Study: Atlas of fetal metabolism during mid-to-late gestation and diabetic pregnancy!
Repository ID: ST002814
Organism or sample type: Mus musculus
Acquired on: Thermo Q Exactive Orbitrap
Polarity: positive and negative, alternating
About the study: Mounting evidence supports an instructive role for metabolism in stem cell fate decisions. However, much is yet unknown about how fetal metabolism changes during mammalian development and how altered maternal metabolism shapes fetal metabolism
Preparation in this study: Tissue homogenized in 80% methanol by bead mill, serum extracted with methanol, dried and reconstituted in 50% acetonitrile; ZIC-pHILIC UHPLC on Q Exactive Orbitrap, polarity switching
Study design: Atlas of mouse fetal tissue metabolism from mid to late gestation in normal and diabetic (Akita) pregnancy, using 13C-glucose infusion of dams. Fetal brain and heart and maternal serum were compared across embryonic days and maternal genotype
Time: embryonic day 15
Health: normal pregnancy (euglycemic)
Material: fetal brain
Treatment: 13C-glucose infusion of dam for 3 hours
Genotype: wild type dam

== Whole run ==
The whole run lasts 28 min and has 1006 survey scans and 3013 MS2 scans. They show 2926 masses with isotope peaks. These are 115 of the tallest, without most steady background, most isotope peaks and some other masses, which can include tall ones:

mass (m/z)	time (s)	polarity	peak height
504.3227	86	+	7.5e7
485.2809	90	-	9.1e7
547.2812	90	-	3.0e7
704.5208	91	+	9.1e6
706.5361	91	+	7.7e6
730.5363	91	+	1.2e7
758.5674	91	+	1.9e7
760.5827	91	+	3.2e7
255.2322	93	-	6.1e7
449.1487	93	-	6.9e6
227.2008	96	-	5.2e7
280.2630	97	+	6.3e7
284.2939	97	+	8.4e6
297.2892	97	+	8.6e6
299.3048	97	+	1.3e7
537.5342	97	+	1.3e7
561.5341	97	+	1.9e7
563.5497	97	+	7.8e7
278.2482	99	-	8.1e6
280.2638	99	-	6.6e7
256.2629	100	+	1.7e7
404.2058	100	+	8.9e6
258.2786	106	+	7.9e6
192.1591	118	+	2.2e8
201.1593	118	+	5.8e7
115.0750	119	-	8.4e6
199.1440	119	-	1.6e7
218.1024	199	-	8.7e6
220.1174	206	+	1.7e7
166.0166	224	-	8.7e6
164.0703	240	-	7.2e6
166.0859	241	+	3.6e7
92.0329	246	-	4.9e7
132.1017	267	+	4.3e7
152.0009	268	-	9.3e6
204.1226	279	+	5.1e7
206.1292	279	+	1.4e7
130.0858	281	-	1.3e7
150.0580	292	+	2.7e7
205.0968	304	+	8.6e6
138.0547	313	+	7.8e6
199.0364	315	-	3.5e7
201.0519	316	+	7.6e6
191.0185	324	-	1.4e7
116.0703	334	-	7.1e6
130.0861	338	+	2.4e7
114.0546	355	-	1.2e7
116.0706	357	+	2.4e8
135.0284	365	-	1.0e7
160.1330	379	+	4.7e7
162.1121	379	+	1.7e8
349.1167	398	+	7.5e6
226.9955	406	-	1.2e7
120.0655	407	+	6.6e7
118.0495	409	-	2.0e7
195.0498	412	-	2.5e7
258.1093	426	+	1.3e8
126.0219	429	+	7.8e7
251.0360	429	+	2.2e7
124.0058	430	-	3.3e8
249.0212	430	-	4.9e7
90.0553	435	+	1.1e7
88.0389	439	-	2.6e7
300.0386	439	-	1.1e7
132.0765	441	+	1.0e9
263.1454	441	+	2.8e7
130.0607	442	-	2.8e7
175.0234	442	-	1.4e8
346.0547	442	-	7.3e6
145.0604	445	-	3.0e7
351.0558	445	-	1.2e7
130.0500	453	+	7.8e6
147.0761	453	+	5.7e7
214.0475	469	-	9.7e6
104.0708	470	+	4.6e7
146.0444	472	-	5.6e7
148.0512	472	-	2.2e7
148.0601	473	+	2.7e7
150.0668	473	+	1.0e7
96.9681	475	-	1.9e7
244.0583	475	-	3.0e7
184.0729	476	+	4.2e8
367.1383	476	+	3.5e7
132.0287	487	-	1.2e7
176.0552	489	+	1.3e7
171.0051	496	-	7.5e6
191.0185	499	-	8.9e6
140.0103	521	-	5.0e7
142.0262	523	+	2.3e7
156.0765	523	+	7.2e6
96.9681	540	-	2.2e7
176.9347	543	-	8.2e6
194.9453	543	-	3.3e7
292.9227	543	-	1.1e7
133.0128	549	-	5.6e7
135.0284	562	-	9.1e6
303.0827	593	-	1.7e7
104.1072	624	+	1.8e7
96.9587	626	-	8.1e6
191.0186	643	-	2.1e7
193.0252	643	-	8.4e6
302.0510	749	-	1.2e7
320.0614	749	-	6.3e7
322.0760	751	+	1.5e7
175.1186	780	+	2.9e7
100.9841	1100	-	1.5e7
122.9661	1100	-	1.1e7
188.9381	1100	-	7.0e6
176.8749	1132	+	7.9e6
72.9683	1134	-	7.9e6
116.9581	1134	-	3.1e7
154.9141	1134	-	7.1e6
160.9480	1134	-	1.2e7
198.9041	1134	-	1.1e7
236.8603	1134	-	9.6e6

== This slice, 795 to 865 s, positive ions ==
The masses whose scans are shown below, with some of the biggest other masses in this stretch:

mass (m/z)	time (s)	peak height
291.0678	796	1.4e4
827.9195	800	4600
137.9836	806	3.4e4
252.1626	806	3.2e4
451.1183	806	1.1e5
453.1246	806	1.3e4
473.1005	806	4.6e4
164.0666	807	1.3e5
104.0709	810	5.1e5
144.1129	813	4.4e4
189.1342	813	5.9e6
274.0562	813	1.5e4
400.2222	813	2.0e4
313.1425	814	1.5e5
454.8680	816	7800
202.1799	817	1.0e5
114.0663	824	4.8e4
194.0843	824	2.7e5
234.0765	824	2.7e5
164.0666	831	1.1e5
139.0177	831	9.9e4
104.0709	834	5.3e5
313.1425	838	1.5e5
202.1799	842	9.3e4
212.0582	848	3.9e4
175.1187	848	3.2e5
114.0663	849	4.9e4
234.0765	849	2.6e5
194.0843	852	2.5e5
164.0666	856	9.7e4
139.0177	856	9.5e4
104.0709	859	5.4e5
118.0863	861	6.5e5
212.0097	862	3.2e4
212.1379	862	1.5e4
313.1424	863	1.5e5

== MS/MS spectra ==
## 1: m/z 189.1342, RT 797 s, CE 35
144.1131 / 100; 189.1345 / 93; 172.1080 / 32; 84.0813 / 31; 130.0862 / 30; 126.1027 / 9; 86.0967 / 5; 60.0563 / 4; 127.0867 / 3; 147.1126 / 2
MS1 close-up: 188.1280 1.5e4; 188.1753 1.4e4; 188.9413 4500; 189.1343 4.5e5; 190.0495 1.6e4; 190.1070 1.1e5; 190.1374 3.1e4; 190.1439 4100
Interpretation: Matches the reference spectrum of Homoarginine. Formula C7H16N4O2, ion [M+H]+, structure NC(N)=NCCCCC(N)C(=O)O.

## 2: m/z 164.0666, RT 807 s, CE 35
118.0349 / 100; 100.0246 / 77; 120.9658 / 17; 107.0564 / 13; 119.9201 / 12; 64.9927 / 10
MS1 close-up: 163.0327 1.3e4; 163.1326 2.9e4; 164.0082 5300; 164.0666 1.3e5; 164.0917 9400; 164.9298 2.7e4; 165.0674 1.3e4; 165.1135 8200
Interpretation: Reads as magnesium adduct ion (MgC6H10N3O+). A better scan would help confirm this. Confidence 0.88.

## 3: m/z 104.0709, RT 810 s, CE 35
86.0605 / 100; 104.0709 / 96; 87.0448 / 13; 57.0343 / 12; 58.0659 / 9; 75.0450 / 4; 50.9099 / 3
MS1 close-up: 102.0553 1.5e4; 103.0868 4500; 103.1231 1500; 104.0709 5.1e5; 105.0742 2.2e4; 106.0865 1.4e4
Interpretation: Neutral losses: NH3 to 87.0448, H2O to 86.0605. Tentatively 3-aminoisobutanoic acid, CC(CN)C(=O)O (C4H9NO2, [M+H]+). Confidence 0.62.
Possible structures for C4H9NO2 [M+H]+ (probability):
  3-aminoisobutanoic acid, CC(CN)C(=O)O, p=0.62
  not listed, p=0.38

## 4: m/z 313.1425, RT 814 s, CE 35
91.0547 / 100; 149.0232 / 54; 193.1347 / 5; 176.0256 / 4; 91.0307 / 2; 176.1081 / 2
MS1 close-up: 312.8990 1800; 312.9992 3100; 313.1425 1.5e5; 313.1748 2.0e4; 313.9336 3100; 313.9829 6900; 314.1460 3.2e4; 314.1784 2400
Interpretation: [M+H]+ of C19H20O4; probably Benzyl butyl phthalate, CCCCOC(=O)c1ccccc1C(=O)OCc1ccccc1 or a near isomer. Confidence 0.86.

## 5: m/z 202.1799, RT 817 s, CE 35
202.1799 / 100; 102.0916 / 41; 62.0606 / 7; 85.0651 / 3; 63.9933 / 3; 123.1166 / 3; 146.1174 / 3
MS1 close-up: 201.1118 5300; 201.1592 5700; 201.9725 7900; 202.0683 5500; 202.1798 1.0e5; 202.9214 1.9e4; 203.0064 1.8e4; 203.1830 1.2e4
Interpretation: Likely 4-Hydroxy-1-(2-hydroxyethyl)-2,2,6,6-tetramethylpiperidine, CC1(C)CC(O)CC(C)(C)N1CCO (C11H23NO2, [M+H]+). Confidence 0.78.
Possible structures for C11H23NO2 [M+H]+ (probability):
  4-Hydroxy-1-(2-hydroxyethyl)-2,2,6,6-tetramethylpiperidine, CC1(C)CC(O)CC(C)(C)N1CCO, p=0.78
  1-(2-hydroxyethyl)-2,2,5,6-tetramethylpiperidin-4-ol, CC1C(O)CC(C)(C)N(CCO)C1C, p=0.04
  1-(2-hydroxyethyl)-2,2,5,5-tetramethylpiperidin-4-ol, CC1(C)CN(CCO)C(C)(C)CC1O, p=0.04
  not listed, p=0.14

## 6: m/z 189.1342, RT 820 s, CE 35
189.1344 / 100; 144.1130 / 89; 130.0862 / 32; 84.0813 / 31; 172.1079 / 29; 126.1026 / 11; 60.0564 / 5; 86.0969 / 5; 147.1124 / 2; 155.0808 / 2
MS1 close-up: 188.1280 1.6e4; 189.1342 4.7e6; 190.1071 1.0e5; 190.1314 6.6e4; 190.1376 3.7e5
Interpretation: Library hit: Homoarginine; C7H16N4O2; [M+H]+; NC(N)=NCCCCC(N)C(=O)O. Isomers are not excluded.

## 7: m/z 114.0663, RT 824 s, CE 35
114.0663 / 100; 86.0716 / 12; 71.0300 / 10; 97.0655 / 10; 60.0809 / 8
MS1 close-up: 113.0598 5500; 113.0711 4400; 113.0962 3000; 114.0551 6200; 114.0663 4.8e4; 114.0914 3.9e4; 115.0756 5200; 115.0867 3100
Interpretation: Neutral losses: CO to 86.0716. Tentative composition C4H8N3O+.

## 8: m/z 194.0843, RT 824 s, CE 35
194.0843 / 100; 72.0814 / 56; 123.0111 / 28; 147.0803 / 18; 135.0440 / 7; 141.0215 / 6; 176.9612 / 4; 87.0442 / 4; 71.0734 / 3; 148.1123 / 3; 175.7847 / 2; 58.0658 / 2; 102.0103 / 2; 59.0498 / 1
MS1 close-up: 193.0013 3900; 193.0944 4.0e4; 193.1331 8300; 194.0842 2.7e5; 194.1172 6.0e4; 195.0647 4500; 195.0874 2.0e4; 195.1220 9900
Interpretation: Tentative composition C7H16NO3S+. Confidence 0.77.

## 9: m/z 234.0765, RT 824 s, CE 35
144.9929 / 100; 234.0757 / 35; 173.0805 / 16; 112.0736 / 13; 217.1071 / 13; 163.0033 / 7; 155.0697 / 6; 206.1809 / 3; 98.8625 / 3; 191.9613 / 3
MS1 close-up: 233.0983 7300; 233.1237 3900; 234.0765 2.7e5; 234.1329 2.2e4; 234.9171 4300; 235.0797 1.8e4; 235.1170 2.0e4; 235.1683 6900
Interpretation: Tentatively C[N+](C)(CCO)CCCS(=O)(=O)[O-] (C7H17NO4S, [M+Na]+). Confidence 0.59.
Possible structures for C7H17NO4S [M+Na]+ (probability):
  C[N+](C)(CCO)CCCS(=O)(=O)[O-], p=0.59
  not listed, p=0.41

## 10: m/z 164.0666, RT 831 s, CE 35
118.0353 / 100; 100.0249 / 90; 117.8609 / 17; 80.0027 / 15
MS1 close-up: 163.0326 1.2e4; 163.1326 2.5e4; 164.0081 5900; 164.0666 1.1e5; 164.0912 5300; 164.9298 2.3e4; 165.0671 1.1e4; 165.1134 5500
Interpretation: Reads as magnesium adduct ion (MgC6H10N3O+). A better scan would help confirm this. Confidence 0.85.

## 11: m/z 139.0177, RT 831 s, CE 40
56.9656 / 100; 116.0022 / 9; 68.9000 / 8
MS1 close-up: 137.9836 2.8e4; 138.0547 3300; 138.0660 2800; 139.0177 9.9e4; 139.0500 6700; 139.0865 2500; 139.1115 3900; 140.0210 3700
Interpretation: Reads as calcium adduct ion (CaC4H7N2O+). A better scan would help confirm this. Confidence 0.90.

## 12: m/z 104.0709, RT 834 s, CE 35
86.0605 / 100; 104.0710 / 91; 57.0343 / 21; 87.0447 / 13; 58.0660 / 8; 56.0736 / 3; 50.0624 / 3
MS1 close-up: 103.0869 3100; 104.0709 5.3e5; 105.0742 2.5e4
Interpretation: Neutral losses: NH3 to 87.0447, H2O to 86.0605. Tentatively 3-aminoisobutanoic acid, CC(CN)C(=O)O (C4H9NO2, [M+H]+). Confidence 0.62.
Possible structures for C4H9NO2 [M+H]+ (probability):
  3-aminoisobutanoic acid, CC(CN)C(=O)O, p=0.62
  not listed, p=0.38

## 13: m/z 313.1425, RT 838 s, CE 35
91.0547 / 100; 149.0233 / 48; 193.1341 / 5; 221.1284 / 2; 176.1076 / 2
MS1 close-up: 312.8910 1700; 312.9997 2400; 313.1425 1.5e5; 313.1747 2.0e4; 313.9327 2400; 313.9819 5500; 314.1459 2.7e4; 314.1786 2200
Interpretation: [M+H]+ of C19H20O4; probably Benzyl butyl phthalate, CCCCOC(=O)c1ccccc1C(=O)OCc1ccccc1 or a near isomer. Confidence 0.86.

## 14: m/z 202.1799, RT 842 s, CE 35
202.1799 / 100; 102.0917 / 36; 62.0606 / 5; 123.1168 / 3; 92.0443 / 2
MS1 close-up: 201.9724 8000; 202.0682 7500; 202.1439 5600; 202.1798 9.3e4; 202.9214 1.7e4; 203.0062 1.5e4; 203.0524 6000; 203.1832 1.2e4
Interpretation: Likely 4-Hydroxy-1-(2-hydroxyethyl)-2,2,6,6-tetramethylpiperidine, CC1(C)CC(O)CC(C)(C)N1CCO (C11H23NO2, [M+H]+). Confidence 0.78.
Possible structures for C11H23NO2 [M+H]+ (probability):
  4-Hydroxy-1-(2-hydroxyethyl)-2,2,6,6-tetramethylpiperidine, CC1(C)CC(O)CC(C)(C)N1CCO, p=0.78
  1-(2-hydroxyethyl)-2,2,5,6-tetramethylpiperidin-4-ol, CC1C(O)CC(C)(C)N(CCO)C1C, p=0.04
  1-(2-hydroxyethyl)-2,2,5,5-tetramethylpiperidin-4-ol, CC1(C)CN(CCO)C(C)(C)CC1O, p=0.04
  not listed, p=0.14

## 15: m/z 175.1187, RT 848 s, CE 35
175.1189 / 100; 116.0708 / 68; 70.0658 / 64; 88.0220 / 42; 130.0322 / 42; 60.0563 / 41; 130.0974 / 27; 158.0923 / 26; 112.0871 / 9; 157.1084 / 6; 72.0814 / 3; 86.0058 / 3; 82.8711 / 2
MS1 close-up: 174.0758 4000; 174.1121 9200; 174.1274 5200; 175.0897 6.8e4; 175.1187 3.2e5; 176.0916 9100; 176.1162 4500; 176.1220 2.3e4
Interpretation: Neutral losses: NH3 to 158.0923, CH3NO to 130.0974. Tentatively Arginine, NC(N)=NCCCC(N)C(=O)O (C6H14N4O2, [M+H]+). Confidence 0.70.
Possible structures for C6H14N4O2 [M+H]+ (probability):
  Arginine, NC(N)=NCCCC(N)C(=O)O, p=0.70
  not listed, p=0.30

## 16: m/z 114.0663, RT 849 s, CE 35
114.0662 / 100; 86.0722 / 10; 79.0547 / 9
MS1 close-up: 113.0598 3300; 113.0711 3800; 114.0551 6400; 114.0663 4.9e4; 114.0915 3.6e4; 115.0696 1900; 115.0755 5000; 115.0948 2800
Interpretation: Neutral losses: CO to 86.0722. Likely formula C4H7N3O ([M+H]+, ion C4H8N3O+). Confidence 0.78.
Possible structures (probability):
  Creatinine, CN1CC(=O)NC1=N as [M+H]+, p=0.42
  Creatine, CN(CC(=O)O)C(=N)N as [M+H-H2O]+, p=0.06
  not listed, p=0.52

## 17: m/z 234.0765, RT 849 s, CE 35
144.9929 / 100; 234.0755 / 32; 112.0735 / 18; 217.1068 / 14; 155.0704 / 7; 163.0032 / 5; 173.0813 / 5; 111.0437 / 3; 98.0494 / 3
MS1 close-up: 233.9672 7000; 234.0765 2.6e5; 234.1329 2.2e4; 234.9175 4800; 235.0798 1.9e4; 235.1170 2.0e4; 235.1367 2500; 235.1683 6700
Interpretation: Tentatively C[N+](C)(CCO)CCCS(=O)(=O)[O-] (C7H17NO4S, [M+Na]+). Confidence 0.59.
Possible structures for C7H17NO4S [M+Na]+ (probability):
  C[N+](C)(CCO)CCCS(=O)(=O)[O-], p=0.59
  not listed, p=0.41

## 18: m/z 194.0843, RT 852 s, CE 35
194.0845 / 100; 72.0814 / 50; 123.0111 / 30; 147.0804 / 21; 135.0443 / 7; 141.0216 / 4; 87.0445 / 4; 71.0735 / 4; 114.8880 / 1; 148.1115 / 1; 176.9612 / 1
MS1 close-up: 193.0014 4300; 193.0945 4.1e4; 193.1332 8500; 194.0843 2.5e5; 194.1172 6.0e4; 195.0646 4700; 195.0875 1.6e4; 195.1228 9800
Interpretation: Tentative composition C7H16NO3S+. Confidence 0.77.

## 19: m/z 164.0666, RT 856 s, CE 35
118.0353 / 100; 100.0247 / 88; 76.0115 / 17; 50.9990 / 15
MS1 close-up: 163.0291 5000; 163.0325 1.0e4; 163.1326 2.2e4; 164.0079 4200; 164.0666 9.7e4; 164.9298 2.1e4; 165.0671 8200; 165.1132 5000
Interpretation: Reads as magnesium adduct ion (MgC6H10N3O+). A better scan would help confirm this. Confidence 0.88.

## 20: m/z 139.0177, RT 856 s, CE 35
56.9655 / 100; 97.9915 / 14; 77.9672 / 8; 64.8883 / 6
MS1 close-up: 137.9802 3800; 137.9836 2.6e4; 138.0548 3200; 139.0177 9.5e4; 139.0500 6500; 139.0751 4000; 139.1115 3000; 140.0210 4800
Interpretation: Likely inorganic or metal-containing ion. Confidence 0.65.

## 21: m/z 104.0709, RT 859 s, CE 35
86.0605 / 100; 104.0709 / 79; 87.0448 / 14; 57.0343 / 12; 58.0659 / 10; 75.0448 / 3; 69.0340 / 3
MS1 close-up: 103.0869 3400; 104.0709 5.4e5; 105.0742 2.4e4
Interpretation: Neutral losses: NH3 to 87.0448, H2O to 86.0605. Tentatively 3-aminoisobutanoic acid, CC(CN)C(=O)O (C4H9NO2, [M+H]+). Confidence 0.62.
Possible structures for C4H9NO2 [M+H]+ (probability):
  3-aminoisobutanoic acid, CC(CN)C(=O)O, p=0.62
  not listed, p=0.38

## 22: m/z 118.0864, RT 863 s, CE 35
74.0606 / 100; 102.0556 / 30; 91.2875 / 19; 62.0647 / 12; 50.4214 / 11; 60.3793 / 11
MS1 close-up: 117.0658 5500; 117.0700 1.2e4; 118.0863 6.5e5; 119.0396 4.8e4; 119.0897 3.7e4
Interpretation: Composition C5H12NO2+; not identified further. Confidence 0.99.

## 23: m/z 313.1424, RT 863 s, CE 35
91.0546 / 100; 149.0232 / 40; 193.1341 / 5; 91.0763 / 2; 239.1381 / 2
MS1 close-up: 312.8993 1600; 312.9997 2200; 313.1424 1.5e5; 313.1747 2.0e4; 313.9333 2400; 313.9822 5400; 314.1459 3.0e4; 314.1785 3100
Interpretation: [M+H]+ of C19H20O4; probably Benzyl butyl phthalate, CCCCOC(=O)c1ccccc1C(=O)OCc1ccccc1 or a near isomer. Confidence 0.86. Class: Benzene and substituted derivatives.

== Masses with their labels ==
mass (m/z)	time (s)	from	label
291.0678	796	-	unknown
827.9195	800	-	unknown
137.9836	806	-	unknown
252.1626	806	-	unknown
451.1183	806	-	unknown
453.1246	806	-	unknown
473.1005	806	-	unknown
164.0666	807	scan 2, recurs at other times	probably a magnesium adduct ion (perhaps background, or a peak's tail)
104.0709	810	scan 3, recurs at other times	tentatively 3-aminoisobutanoic acid, C4H9NO2 [M+H]+ (perhaps background, or a peak's tail)
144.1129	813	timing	probably an in-source fragment of the molecule that gives 189.1342 (putatively Homoarginine)
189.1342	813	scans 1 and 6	putatively Homoarginine, C7H16N4O2 [M+H]+
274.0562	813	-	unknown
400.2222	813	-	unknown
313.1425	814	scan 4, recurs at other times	likely Benzyl butyl phthalate or an isomer, C19H20O4 [M+H]+, usually a lab contaminant (perhaps background, or a peak's tail)
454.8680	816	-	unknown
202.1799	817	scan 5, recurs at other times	likely 4-Hydroxy-1-(2-hydroxyethyl)-2,2,6,6-tetramethylpiperidine, C11H23NO2 [M+H]+, usually a lab contaminant (perhaps background, or a peak's tail)
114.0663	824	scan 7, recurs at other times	tentatively C4H8N3O+ (perhaps background, or a peak's tail)
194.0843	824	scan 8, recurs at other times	tentatively C7H16NO3S+ (perhaps background, or a peak's tail)
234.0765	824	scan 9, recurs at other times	tentatively C[N+](C)(CCO)CCCS(=O)(=O)[O-], C7H17NO4S [M+Na]+, usually a lab contaminant (perhaps background, or a peak's tail)
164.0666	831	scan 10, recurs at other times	probably a magnesium adduct ion (perhaps background, or a peak's tail)
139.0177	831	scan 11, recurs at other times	probably a calcium adduct ion (perhaps background, or a peak's tail)
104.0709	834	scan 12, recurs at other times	tentatively 3-aminoisobutanoic acid, C4H9NO2 [M+H]+ (perhaps background, or a peak's tail)
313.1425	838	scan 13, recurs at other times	likely Benzyl butyl phthalate or an isomer, C19H20O4 [M+H]+, usually a lab contaminant (perhaps background, or a peak's tail)
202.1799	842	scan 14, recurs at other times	likely 4-Hydroxy-1-(2-hydroxyethyl)-2,2,6,6-tetramethylpiperidine, C11H23NO2 [M+H]+, usually a lab contaminant (perhaps background, or a peak's tail)
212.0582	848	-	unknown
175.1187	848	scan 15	tentatively Arginine, C6H14N4O2 [M+H]+
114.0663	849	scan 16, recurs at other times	probably C4H7N3O [M+H]+ (perhaps background, or a peak's tail)
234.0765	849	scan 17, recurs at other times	tentatively C[N+](C)(CCO)CCCS(=O)(=O)[O-], C7H17NO4S [M+Na]+, usually a lab contaminant (perhaps background, or a peak's tail)
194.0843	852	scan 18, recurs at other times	tentatively C7H16NO3S+ (perhaps background, or a peak's tail)
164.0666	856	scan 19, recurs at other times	probably a magnesium adduct ion (perhaps background, or a peak's tail)
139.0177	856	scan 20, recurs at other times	probably an inorganic or metal-containing ion (perhaps background, or a peak's tail)
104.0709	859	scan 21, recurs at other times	tentatively 3-aminoisobutanoic acid, C4H9NO2 [M+H]+ (perhaps background, or a peak's tail)
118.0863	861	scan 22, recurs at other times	C5H12NO2+ (perhaps background, or a peak's tail)
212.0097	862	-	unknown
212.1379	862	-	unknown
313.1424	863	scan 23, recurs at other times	likely Benzyl butyl phthalate or an isomer, C19H20O4 [M+H]+, usually a lab contaminant (perhaps background, or a peak's tail)

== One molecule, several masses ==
- At 813 s, 2 masses probably come from one molecule, putatively Homoarginine (C7H16N4O2): 189.1342 [M+H]+ and 144.1129 fragment.